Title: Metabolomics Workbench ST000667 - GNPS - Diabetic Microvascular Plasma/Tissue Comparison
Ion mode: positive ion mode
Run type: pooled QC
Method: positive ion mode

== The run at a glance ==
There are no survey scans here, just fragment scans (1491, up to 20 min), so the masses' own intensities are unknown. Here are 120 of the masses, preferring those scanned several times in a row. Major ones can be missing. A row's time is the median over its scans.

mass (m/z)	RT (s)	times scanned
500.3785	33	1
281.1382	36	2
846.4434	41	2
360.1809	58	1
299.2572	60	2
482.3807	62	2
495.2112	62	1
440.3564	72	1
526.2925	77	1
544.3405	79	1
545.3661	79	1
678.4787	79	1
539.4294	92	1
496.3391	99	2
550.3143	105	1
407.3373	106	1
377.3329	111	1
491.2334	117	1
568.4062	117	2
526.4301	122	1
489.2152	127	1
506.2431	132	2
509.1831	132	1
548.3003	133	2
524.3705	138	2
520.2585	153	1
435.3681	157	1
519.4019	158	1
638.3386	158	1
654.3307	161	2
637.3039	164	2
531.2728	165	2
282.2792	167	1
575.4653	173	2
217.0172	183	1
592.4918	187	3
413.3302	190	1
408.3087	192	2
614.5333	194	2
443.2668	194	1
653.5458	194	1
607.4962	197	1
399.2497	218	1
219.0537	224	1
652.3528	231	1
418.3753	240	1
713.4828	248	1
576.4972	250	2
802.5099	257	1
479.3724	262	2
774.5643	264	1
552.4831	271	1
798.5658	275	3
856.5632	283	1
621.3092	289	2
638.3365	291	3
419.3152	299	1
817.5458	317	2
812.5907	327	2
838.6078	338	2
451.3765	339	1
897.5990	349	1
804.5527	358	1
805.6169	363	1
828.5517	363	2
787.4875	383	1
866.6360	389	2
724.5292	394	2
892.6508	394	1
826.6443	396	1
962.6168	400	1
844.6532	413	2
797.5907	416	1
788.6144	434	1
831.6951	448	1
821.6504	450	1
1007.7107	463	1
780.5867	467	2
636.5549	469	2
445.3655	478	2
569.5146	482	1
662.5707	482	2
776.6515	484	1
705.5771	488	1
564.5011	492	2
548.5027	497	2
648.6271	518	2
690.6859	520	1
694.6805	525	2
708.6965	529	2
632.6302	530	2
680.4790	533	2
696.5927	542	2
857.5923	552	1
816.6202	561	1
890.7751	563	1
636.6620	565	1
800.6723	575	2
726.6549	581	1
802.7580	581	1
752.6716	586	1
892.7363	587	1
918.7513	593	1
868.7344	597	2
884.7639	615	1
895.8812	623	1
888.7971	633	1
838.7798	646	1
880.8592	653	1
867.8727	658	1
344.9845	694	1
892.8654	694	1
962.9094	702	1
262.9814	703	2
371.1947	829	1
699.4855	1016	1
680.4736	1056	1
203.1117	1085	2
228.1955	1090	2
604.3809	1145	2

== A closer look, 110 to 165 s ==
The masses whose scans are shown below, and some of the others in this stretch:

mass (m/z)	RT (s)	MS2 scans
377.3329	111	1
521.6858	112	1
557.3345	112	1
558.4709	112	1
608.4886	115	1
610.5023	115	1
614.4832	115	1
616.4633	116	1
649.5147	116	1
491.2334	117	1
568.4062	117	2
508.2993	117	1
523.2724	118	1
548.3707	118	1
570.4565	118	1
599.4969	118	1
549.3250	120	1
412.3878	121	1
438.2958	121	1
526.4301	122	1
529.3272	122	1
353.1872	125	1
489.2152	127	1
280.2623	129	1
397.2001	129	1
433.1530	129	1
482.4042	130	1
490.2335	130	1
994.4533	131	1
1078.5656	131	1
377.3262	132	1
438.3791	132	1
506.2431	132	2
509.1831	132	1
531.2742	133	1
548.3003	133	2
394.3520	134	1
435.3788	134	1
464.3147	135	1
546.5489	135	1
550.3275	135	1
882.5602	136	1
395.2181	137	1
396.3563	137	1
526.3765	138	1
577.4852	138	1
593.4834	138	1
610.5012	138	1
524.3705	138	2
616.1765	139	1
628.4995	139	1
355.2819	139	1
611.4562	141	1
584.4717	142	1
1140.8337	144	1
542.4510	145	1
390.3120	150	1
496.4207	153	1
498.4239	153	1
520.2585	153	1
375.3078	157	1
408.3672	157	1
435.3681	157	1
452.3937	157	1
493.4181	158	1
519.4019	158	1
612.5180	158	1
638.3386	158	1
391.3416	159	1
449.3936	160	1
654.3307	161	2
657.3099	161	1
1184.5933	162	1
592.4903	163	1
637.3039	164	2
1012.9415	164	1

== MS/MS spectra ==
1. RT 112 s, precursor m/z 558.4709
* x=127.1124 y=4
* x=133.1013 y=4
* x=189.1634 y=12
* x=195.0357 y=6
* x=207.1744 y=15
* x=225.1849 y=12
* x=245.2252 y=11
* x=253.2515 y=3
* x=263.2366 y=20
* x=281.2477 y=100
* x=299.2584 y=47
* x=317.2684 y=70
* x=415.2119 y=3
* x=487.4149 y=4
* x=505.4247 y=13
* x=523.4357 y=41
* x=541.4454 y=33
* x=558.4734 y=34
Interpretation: Best ion formula, uncertain: C32H64NO6+. Estimated probability 0.89.
Annotated peaks:
- 189.1634 C14H21+
- 207.1744 C14H23O+
- 225.1849 C14H25O2+
- 245.2252 C18H29+
- 263.2366 C18H31O+
- 281.2477 C18H33O2+
- 299.2584 C18H35O3+
- 317.2684 C18H37O4+
- 505.4247 C32H57O4+ loss of 2 H2O + NH3
- 523.4357 C32H59O5+ loss of H2O + NH3
- 541.4454 C32H61O6+ loss of NH3
- 558.4734 C32H64NO6+ (precursor)

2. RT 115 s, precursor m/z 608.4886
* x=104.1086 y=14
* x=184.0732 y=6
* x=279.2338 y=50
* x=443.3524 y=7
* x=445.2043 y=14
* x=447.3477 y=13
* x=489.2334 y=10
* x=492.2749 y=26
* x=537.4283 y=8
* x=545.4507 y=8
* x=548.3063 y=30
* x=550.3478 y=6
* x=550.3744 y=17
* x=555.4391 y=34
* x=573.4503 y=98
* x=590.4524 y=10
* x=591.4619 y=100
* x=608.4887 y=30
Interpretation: Ion C36H66NO6+, likely [M+NH4]+ of C36H62O6; structure open. Estimated probability 0.87.
Annotated peaks:
- 279.2338 C18H31O2+
- 447.3477 C28H47O4+ loss of C8H19NO2
- 537.4283 C36H57O3+
- 555.4391 C36H59O4+ loss of 2 H2O + NH3
- 573.4503 C36H61O5+ loss of H2O + NH3
- 591.4619 C36H63O6+ loss of NH3
- 608.4887 C36H66NO6+ (precursor)

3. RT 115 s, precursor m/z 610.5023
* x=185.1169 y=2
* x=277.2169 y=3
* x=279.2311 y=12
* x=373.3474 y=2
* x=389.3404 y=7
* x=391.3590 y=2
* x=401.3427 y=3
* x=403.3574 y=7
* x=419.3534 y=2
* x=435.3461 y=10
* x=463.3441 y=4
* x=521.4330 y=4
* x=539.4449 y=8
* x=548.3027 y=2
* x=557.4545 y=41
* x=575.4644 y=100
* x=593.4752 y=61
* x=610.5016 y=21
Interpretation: Ion C36H68NO6+, likely [M+NH4]+ of C36H64O6; structure open. Estimated probability 0.98.
Annotated peaks:
- 279.2311 C18H31O2+
- 389.3404 C26H45O2+
- 403.3574 C27H47O2+
- 435.3461 C27H47O4+ loss of C9H21NO2
- 521.4330 C36H57O2+
- 539.4449 C36H59O3+
- 557.4545 C36H61O4+ loss of 2 H2O + NH3
- 575.4644 C36H63O5+ loss of H2O + NH3
- 593.4752 C36H65O6+ loss of NH3
- 610.5016 C36H68NO6+ (precursor)

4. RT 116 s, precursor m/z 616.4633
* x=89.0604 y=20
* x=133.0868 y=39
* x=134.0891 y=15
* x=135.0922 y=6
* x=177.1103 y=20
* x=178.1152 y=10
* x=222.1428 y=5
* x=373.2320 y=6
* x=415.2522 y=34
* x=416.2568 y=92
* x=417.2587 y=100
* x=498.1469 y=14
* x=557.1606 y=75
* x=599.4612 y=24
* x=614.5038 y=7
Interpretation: Best ion formula, uncertain: C30H66NO11+. The call may need more than this one scan.

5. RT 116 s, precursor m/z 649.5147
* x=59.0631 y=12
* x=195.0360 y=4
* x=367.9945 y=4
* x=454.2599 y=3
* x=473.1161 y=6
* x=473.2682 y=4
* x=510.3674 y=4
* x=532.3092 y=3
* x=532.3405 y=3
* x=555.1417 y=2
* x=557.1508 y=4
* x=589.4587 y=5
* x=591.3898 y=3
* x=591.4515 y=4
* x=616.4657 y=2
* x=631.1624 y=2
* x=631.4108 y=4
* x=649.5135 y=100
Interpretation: The ion is C38H69N2O6+. This ion alone may not settle the call.

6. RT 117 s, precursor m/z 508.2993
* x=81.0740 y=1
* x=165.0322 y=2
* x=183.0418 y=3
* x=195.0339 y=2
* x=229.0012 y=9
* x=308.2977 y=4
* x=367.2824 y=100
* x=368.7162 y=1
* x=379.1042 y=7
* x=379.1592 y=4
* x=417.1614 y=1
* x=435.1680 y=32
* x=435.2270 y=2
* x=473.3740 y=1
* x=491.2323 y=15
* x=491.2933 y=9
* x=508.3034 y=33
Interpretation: The ion is C24H47NO8P+.

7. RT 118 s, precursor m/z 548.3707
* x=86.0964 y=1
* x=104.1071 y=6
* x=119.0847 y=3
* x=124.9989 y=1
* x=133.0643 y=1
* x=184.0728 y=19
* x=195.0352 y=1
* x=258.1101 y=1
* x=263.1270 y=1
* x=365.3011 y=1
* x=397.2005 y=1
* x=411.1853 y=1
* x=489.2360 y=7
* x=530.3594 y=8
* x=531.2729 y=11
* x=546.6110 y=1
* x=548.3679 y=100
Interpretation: Fragments are those of a lysophosphatidylcholine. Mass fits LPC 20:2, C28H54NO7P, as [M+H]+. Double-bond position and branching are not determined.
Annotated peaks:
- 86.0964 C5H12N+
- 104.1071 C5H14NO+
- 119.0847 C9H11+
- 184.0728 C5H15NO4P+
- 263.1270 C15H19O4+
- 530.3594 C28H53NO6P+ loss of H2O
- 548.3679 C28H55NO7P+ (precursor)

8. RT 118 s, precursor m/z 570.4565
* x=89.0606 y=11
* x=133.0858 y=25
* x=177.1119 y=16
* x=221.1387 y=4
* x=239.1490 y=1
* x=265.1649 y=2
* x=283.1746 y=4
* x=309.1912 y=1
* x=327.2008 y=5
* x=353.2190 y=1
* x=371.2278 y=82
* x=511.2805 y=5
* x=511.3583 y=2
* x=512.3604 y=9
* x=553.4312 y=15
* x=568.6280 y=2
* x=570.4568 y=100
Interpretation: Ion C29H64NO9+, likely [M+NH4]+ of C29H60O9; structure open. Estimated probability 0.96. Class: Organooxygen compounds.
Structure candidates for C29H60O9 [M+NH4]+, most likely first:
- CCCCCCCCCCCC(C)OCCOCCOCCOCCOCCOCCOCCOCCO, p=0.23
- CCCCCCCCCCCCCOCCOCCOCCOCCOCCOCCOCCOCCO, p=0.06
- CCCCCCC(CCCCCC)OCCOCCOCCOCCOCCOCCOCCOCCO (in silico), p=0.03
- not listed, p=0.68
Annotated peaks:
- 89.0606 C4H9O2+
- 133.0858 C6H13O3+
- 177.1119 C8H17O4+
- 221.1387 C10H21O5+
- 283.1746 C12H27O7+
- 327.2008 C14H31O8+
- 371.2278 C16H35O9+ loss of C13H29N
- 553.4312 C29H61O9+ loss of NH3
- 570.4568 C29H64NO9+ (precursor)

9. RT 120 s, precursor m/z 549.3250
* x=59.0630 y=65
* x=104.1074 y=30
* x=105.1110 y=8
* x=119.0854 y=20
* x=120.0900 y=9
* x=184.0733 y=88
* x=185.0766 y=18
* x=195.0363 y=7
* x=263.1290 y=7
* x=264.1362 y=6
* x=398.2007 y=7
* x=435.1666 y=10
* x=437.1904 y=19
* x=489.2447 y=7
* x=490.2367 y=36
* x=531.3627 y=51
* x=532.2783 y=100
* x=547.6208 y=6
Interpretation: Small ions: 119.0854 C9H11+, 104.1074 C5H14NO+.

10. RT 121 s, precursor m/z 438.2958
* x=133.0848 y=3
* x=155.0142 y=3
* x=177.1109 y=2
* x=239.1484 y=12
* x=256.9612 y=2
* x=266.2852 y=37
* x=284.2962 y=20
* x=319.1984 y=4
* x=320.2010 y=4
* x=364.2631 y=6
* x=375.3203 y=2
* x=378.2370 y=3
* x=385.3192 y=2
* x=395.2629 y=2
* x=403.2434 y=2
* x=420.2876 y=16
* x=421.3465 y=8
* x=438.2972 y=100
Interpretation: C21H44NO6P, [M+H]+: LPE O-16:1 or an isomer (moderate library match). Compound class: ether lysophosphatidylethanolamine.
Annotated peaks:
- 266.2852 C18H36N+ loss of C3H9O6P
- 284.2962 C18H38NO+ loss of C3H7O5P
- 420.2876 C21H43NO5P+ loss of H2O
- 438.2972 C21H45NO6P+ (precursor)

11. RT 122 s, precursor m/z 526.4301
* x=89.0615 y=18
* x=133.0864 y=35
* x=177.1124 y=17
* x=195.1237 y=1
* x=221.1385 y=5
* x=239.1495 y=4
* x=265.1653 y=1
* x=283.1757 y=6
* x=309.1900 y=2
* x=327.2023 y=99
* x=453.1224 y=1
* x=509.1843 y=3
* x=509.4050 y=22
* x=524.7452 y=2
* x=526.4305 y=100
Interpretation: Ion C27H60NO8+, likely [M+NH4]+ of C27H56O8; structure open. Estimated probability 0.92. Class: Organooxygen compounds.
Annotated peaks:
- 239.1495 C10H23O6+
- 283.1757 C12H27O7+
- 327.2023 C14H31O8+ loss of C13H29N
- 509.4050 C27H57O8+ loss of NH3
- 526.4305 C27H60NO8+ (precursor)

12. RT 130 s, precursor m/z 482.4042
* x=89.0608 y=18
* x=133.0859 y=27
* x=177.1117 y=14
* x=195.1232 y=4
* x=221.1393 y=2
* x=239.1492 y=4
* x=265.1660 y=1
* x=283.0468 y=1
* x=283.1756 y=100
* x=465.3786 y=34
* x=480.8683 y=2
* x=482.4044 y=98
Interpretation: Ion C25H56NO7+, likely [M+NH4]+ of C25H52O7; structure open. Estimated probability 0.94. Class: Organooxygen compounds.
Structure candidates for C25H52O7 [M+NH4]+, most likely first:
- CCCCCCCCCCCCCOCCOCCOCCOCCOCCOCCO, p=0.22
- CCCCCCCCCCCC(C)OCCOCCOCCOCCOCCOCCO (in silico), p=0.10
- not listed, p=0.68
Annotated peaks:
- 239.1492 C10H23O6+
- 283.1756 C12H27O7+ loss of C13H29N
- 465.3786 C25H53O7+ loss of NH3
- 482.4044 C25H56NO7+ (precursor)

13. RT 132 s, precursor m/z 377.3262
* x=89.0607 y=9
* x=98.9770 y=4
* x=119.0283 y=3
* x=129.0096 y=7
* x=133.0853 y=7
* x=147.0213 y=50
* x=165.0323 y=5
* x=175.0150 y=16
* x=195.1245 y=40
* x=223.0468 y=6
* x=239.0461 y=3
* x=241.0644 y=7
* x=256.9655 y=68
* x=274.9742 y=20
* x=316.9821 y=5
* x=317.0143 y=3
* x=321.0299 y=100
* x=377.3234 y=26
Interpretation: Best ion formula, uncertain: C21H45O5+.

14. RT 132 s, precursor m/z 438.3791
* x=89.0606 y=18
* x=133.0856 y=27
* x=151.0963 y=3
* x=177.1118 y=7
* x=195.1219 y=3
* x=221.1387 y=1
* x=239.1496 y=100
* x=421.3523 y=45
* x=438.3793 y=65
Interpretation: Ion C23H52NO6+, likely [M+NH4]+ of C23H48O6; structure open. Estimated probability 0.98. Class: Organooxygen compounds.
Structure candidates for C23H48O6 [M+NH4]+, most likely first:
- 2-[2-[2-[2-(2-tridecoxyethoxy)ethoxy]ethoxy]ethoxy]ethanol, CCCCCCCCCCCCCOCCOCCOCCOCCOCCO, p=0.20
- CCCCCCCCCCCC(C)OCCOCCOCCOCCOCCO (in silico), p=0.08
- CC(C)CC(C)CCCC(C)CCOCCOCCOCCOCCOCCO, p=0.03
- not listed, p=0.69
Annotated peaks:
- 239.1496 C10H23O6+ loss of C13H29N
- 421.3523 C23H49O6+ loss of NH3
- 438.3793 C23H52NO6+ (precursor)

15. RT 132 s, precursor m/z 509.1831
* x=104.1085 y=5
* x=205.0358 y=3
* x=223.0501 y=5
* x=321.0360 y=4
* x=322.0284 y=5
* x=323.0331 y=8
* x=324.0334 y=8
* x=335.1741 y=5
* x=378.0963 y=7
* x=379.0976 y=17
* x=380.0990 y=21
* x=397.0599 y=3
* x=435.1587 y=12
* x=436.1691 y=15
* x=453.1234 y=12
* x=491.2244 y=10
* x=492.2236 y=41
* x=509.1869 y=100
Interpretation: Mass differences fit C4H8 to 453.1234. Small ions: 104.1085 C5H14NO+.

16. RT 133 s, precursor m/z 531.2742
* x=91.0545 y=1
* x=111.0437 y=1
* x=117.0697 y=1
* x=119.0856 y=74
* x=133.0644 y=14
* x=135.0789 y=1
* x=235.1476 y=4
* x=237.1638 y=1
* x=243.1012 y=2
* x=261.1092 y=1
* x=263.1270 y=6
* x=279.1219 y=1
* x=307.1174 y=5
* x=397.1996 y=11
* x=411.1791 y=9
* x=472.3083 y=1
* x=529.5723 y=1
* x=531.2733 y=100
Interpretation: Best ion formula, uncertain: C33H39O6+. This ion alone may not settle the call. Estimated probability 0.75.
Annotated peaks:
- 119.0856 C9H11+
- 133.0644 C9H9O+
- 235.1476 C18H19+
- 263.1270 C15H19O4+
- 307.1174 C16H19O6+
- 397.1996 C24H29O5+ loss of C9H10O
- 411.1791 C24H27O6+ loss of C9H12
- 531.2733 C33H39O6+ (precursor)

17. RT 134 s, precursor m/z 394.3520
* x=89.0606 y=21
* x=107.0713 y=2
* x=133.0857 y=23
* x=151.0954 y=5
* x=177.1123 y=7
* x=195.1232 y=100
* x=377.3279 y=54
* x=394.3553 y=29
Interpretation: Ion C21H48NO5+, likely [M+NH4]+ of C21H44O5; structure open. Estimated probability 0.95. Class: Organooxygen compounds.
Structure candidates for C21H44O5 [M+NH4]+, most likely first:
- 2-[2-[2-(2-tridecoxyethoxy)ethoxy]ethoxy]ethanol, CCCCCCCCCCCCCOCCOCCOCCOCCO, p=0.26
- 2-[2-[2-[2-(11-methyldodecoxy)ethoxy]ethoxy]ethoxy]ethanol, CC(C)CCCCCCCCCCOCCOCCOCCOCCO, p=0.03
- not listed, p=0.71
Annotated peaks:
- 195.1232 C8H19O5+ loss of C13H29N
- 377.3279 C21H45O5+ loss of NH3
- 394.3553 C21H48NO5+ (precursor)

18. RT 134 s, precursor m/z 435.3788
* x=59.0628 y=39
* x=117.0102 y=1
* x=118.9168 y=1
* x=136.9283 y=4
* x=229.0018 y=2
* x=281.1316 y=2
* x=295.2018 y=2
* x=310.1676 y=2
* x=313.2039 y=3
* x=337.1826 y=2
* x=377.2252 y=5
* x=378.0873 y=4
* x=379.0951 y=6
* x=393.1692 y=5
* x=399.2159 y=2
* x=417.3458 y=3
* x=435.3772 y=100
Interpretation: The ion is C23H51N2O5+. This ion alone may not settle the call.

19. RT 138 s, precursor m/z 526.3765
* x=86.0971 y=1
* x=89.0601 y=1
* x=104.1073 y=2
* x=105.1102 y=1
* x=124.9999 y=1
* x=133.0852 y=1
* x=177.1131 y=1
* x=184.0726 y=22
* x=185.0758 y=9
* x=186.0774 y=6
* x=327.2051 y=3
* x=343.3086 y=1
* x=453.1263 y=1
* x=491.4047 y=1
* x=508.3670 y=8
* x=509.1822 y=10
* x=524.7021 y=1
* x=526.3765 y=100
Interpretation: The ion is C26H55NO7P+. The selected precursor is its M+2 isotope peak.

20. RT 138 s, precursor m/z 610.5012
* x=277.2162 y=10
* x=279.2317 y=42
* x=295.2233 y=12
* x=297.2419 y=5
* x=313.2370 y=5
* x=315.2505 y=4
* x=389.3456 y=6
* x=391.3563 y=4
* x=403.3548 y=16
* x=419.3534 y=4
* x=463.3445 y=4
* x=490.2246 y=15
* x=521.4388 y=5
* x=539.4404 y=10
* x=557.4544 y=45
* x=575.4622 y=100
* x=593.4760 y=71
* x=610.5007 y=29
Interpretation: Ion C36H68NO6+, likely [M+NH4]+ of C36H64O6; structure open. Estimated probability 0.97.
Annotated peaks:
- 277.2162 C18H29O2+
- 279.2317 C18H31O2+
- 297.2419 C18H33O3+
- 313.2370 C18H33O4+
- 391.3563 C26H47O2+
- 521.4388 C36H57O2+
- 557.4544 C36H61O4+ loss of 2 H2O + NH3
- 593.4760 C36H65O6+ loss of NH3
- 610.5007 C36H68NO6+ (precursor)

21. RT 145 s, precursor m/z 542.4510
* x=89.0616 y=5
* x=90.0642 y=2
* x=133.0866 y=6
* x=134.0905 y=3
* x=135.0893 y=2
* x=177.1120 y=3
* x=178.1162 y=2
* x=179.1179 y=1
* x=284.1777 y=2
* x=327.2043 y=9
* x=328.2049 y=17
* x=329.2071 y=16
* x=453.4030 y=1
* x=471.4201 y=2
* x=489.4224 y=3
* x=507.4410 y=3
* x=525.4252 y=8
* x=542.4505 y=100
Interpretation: Best ion formula, uncertain: C28H62NO8+. The selected precursor is its M+2 isotope peak.

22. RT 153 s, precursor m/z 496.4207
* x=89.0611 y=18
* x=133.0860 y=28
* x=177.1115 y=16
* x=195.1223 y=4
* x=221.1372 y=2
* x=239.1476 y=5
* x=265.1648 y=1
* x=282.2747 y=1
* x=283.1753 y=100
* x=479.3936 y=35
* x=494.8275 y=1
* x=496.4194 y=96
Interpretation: Ion C26H58NO7+, likely [M+NH4]+ of C26H54O7; structure open. Estimated probability 0.99. Class: Organooxygen compounds.
Annotated peaks:
- 283.1753 C12H27O7+
- 479.3936 C26H55O7+ loss of NH3
- 496.4194 C26H58NO7+ (precursor)

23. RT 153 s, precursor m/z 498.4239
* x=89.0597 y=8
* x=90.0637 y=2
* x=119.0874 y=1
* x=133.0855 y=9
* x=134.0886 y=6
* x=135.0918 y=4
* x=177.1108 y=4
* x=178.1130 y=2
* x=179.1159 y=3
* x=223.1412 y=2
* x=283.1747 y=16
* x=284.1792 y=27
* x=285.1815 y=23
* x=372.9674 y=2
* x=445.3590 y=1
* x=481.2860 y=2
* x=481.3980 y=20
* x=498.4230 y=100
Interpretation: Mass differences fit NH3 to 481.3980. Small ions: 135.0918 C8H11N2+, 89.0597 C4H9O2+.

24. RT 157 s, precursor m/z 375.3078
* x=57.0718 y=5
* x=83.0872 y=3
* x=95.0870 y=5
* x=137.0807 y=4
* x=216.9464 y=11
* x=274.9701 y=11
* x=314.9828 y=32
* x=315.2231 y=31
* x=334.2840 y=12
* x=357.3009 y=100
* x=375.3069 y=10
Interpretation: Best ion formula, uncertain: C21H43O5+. Estimated probability 0.63.
Annotated peaks:
- 357.3009 C21H41O4+ loss of H2O

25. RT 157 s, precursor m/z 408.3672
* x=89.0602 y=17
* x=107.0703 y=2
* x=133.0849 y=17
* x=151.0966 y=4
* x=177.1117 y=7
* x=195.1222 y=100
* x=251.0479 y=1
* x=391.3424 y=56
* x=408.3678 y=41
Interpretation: Tentatively 2-[2-[2-(2-tetradecoxyethoxy)ethoxy]ethoxy]ethanol, CCCCCCCCCCCCCCOCCOCCOCCOCCO or a related isomer (C22H46O5, [M+NH4]+). Estimated probability 0.51. Class: Organooxygen compounds.
Annotated peaks:
- 151.0966 C6H15O4+
- 195.1222 C8H19O5+
- 391.3424 C22H47O5+ loss of NH3
- 408.3678 C22H50NO5+ (precursor)

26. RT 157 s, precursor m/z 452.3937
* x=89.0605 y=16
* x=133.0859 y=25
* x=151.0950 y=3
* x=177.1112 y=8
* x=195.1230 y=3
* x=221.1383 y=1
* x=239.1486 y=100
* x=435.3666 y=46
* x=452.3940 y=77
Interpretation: Ion C24H54NO6+, likely [M+NH4]+ of C24H50O6; structure open. Estimated probability 0.98. Class: Organooxygen compounds.
Structure candidates for C24H50O6 [M+NH4]+, most likely first:
- CCCCCCCCCCCCCCOCCOCCOCCOCCOCCO, p=0.43
- CCCCCCCCCCCCC(C)OCCOCCOCCOCCOCCO (in silico), p=0.05
- not listed, p=0.52
Annotated peaks:
- 239.1486 C10H23O6+
- 435.3666 C24H51O6+ loss of NH3
- 452.3940 C24H54NO6+ (precursor)

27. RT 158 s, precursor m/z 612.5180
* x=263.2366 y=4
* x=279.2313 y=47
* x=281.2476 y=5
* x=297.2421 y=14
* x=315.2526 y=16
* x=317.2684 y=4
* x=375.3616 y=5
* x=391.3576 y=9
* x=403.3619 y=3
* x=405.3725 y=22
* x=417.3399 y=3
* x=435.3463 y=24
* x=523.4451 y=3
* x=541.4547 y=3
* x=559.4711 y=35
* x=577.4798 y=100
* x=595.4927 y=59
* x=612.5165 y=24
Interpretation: Ion C36H70NO6+, likely [M+NH4]+ of C36H66O6; structure open. Estimated probability 0.85.
Annotated peaks:
- 263.2366 C18H31O+
- 279.2313 C18H31O2+
- 281.2476 C18H33O2+
- 297.2421 C18H33O3+
- 315.2526 C18H35O4+
- 317.2684 C18H37O4+
- 375.3616 C26H47O+
- 391.3576 C26H47O2+
- 405.3725 C27H49O2+
- 559.4711 C36H63O4+ loss of 2 H2O + NH3
- 577.4798 C36H65O5+ loss of H2O + NH3
- 595.4927 C36H67O6+ loss of NH3
- 612.5165 C36H70NO6+ (precursor)

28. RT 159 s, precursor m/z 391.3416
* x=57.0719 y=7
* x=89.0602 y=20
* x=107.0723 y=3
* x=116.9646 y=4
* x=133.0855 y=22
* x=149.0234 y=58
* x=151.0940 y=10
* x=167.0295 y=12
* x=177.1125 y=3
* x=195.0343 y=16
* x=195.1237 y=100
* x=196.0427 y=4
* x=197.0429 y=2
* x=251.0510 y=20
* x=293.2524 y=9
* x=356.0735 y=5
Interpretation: Comes out with scan 25, and together they fit one molecule, C22H46O5, as [M+NH4]+ there and [M+H]+ here. That would make the ion C22H47O5+.
Annotated peaks:
- 195.1237 C8H19O5+ loss of C14H28

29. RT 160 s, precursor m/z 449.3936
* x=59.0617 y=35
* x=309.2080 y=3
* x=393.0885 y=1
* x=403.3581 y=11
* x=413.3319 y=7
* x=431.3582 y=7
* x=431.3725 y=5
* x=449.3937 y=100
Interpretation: The ion is C24H53N2O5+. This ion alone may not settle the call. Estimated probability 0.97.
Annotated peaks:
- 59.0617 C2H7N2+
- 449.3937 C24H53N2O5+ (precursor)

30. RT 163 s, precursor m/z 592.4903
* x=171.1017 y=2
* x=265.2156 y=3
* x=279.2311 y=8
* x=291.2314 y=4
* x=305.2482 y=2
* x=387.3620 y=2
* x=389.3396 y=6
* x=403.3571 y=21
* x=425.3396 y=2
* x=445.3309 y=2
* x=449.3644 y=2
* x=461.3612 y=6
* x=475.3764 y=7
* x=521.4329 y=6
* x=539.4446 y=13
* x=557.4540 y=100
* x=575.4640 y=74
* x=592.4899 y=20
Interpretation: Ion C36H66NO5+, likely [M+NH4]+ of C36H62O5; structure open. Estimated probability 0.93.
Annotated peaks:
- 279.2311 C18H31O2+
- 291.2314 C19H31O2+
- 389.3396 C26H45O2+
- 403.3571 C27H47O2+ loss of C9H19NO3
- 461.3612 C29H49O4+ loss of C7H17NO
- 475.3764 C30H51O4+ loss of C6H15NO
- 521.4329 C36H57O2+
- 539.4446 C36H59O3+ loss of 2 H2O + NH3
- 557.4540 C36H61O4+ loss of H2O + NH3
- 592.4899 C36H66NO5+ (precursor)

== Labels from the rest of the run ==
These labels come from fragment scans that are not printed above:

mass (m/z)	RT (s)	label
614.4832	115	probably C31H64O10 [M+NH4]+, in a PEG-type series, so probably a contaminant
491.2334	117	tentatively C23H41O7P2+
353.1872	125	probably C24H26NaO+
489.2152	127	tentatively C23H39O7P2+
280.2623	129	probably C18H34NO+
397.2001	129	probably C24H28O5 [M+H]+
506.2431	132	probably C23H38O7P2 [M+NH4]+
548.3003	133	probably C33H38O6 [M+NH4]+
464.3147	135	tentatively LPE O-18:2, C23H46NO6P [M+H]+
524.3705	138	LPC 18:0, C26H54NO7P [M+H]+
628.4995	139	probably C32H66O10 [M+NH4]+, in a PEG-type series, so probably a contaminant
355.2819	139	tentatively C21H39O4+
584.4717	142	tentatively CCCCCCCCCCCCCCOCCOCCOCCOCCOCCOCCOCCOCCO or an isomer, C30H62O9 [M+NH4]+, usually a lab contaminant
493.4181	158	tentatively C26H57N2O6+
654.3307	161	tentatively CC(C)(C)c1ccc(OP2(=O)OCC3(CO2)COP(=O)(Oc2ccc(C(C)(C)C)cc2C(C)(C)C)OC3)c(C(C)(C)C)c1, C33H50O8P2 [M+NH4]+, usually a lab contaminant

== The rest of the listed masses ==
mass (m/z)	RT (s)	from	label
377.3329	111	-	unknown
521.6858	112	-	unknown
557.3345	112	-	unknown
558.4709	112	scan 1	tentatively C32H64NO6+
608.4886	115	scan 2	probably C36H62O6 [M+NH4]+
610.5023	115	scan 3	probably C36H64O6 [M+NH4]+
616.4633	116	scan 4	tentatively C30H66NO11+
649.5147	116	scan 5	probably C38H69N2O6+
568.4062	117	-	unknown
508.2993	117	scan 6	probably C24H47NO8P+
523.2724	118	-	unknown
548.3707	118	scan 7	LPC 20:2, C28H54NO7P [M+H]+
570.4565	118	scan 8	probably C29H60O9 [M+NH4]+, in a PEG-type series, so probably a contaminant
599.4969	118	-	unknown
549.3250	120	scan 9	unknown
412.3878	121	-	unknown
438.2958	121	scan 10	tentatively LPE O-16:1 or an isomer, C21H44NO6P [M+H]+
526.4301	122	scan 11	probably C27H56O8 [M+NH4]+, in a PEG-type series, so probably a contaminant
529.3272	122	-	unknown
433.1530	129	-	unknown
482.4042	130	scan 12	probably C25H52O7 [M+NH4]+, in a PEG-type series, so probably a contaminant
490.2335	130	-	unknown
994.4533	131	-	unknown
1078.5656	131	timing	probably [2M+NH4]+ of the molecule that gives 548.3003 (C33H38O6)
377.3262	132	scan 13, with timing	probably [M+H]+ of the molecule that gives 394.3520 (C21H44O5), in a PEG-type series, so probably a contaminant
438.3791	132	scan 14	probably C23H48O6 [M+NH4]+, in a PEG-type series, so probably a contaminant
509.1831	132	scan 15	unknown
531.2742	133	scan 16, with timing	probably [M+H]+ of the molecule that gives 548.3003 (C33H38O6)
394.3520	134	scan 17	probably C21H44O5 [M+NH4]+, in a PEG-type series, so probably a contaminant
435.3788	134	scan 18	probably C23H51N2O5+
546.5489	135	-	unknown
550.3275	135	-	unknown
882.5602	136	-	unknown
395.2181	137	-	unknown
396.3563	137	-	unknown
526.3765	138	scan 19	perhaps an isotope peak of C26H55NO7P+
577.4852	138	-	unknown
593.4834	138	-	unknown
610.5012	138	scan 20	probably C36H64O6 [M+NH4]+
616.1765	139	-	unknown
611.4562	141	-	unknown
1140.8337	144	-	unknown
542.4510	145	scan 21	perhaps an isotope peak of C28H62NO8+
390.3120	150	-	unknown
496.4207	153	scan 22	probably C26H54O7 [M+NH4]+, in a PEG-type series, so probably a contaminant
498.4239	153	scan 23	unknown
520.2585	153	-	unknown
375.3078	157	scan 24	tentatively C21H43O5+
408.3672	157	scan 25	tentatively 2-[2-[2-(2-tetradecoxyethoxy)ethoxy]ethoxy]ethanol or an isomer, C22H46O5 [M+NH4]+, usually a lab contaminant
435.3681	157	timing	probably [M+H]+ of the molecule that gives 452.3937 (C24H50O6), in a PEG-type series, so probably a contaminant
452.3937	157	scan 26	probably C24H50O6 [M+NH4]+, in a PEG-type series, so probably a contaminant
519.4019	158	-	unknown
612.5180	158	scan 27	probably C36H66O6 [M+NH4]+
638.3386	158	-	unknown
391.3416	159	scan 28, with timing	probably [M+H]+ of the molecule that gives 408.3672 (C22H46O5), usually a lab contaminant
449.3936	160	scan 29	probably C24H53N2O5+
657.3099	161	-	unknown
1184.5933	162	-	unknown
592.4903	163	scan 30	probably C36H62O5 [M+NH4]+
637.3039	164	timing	probably [M+H]+ of the molecule that gives 654.3307 (C33H50O8P2), usually a lab contaminant
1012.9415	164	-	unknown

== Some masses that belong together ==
- At 133 s, 3 masses probably come from one molecule, C33H38O6: 548.3003 [M+NH4]+, 531.2742 [M+H]+ and 1078.5656 [2M+NH4]+.
- At 134 s, 2 masses probably come from one molecule, C21H44O5, in a PEG-type series, so probably a contaminant: 394.3520 [M+NH4]+ and 377.3262 [M+H]+.
- At 157 s, 2 masses probably come from one molecule, tentatively 2-[2-[2-(2-tetradecoxyethoxy)ethoxy]ethoxy]ethanol or an isomer (C22H46O5), usually a lab contaminant: 408.3672 [M+NH4]+ and 391.3416 [M+H]+.
- At 157 s, 2 masses probably come from one molecule, C24H50O6, in a PEG-type series, so probably a contaminant: 452.3937 [M+NH4]+ and 435.3681 [M+H]+.
- At 161 s, 2 masses probably come from one molecule, tentatively CC(C)(C)c1ccc(OP2(=O)OCC3(CO2)COP(=O)(Oc2ccc(C(C)(C)C)cc2C(C)(C)C)OC3)c(C(C)(C)C)c1 (C33H50O8P2), usually a lab contaminant: 654.3307 [M+NH4]+ and 637.3039 [M+H]+.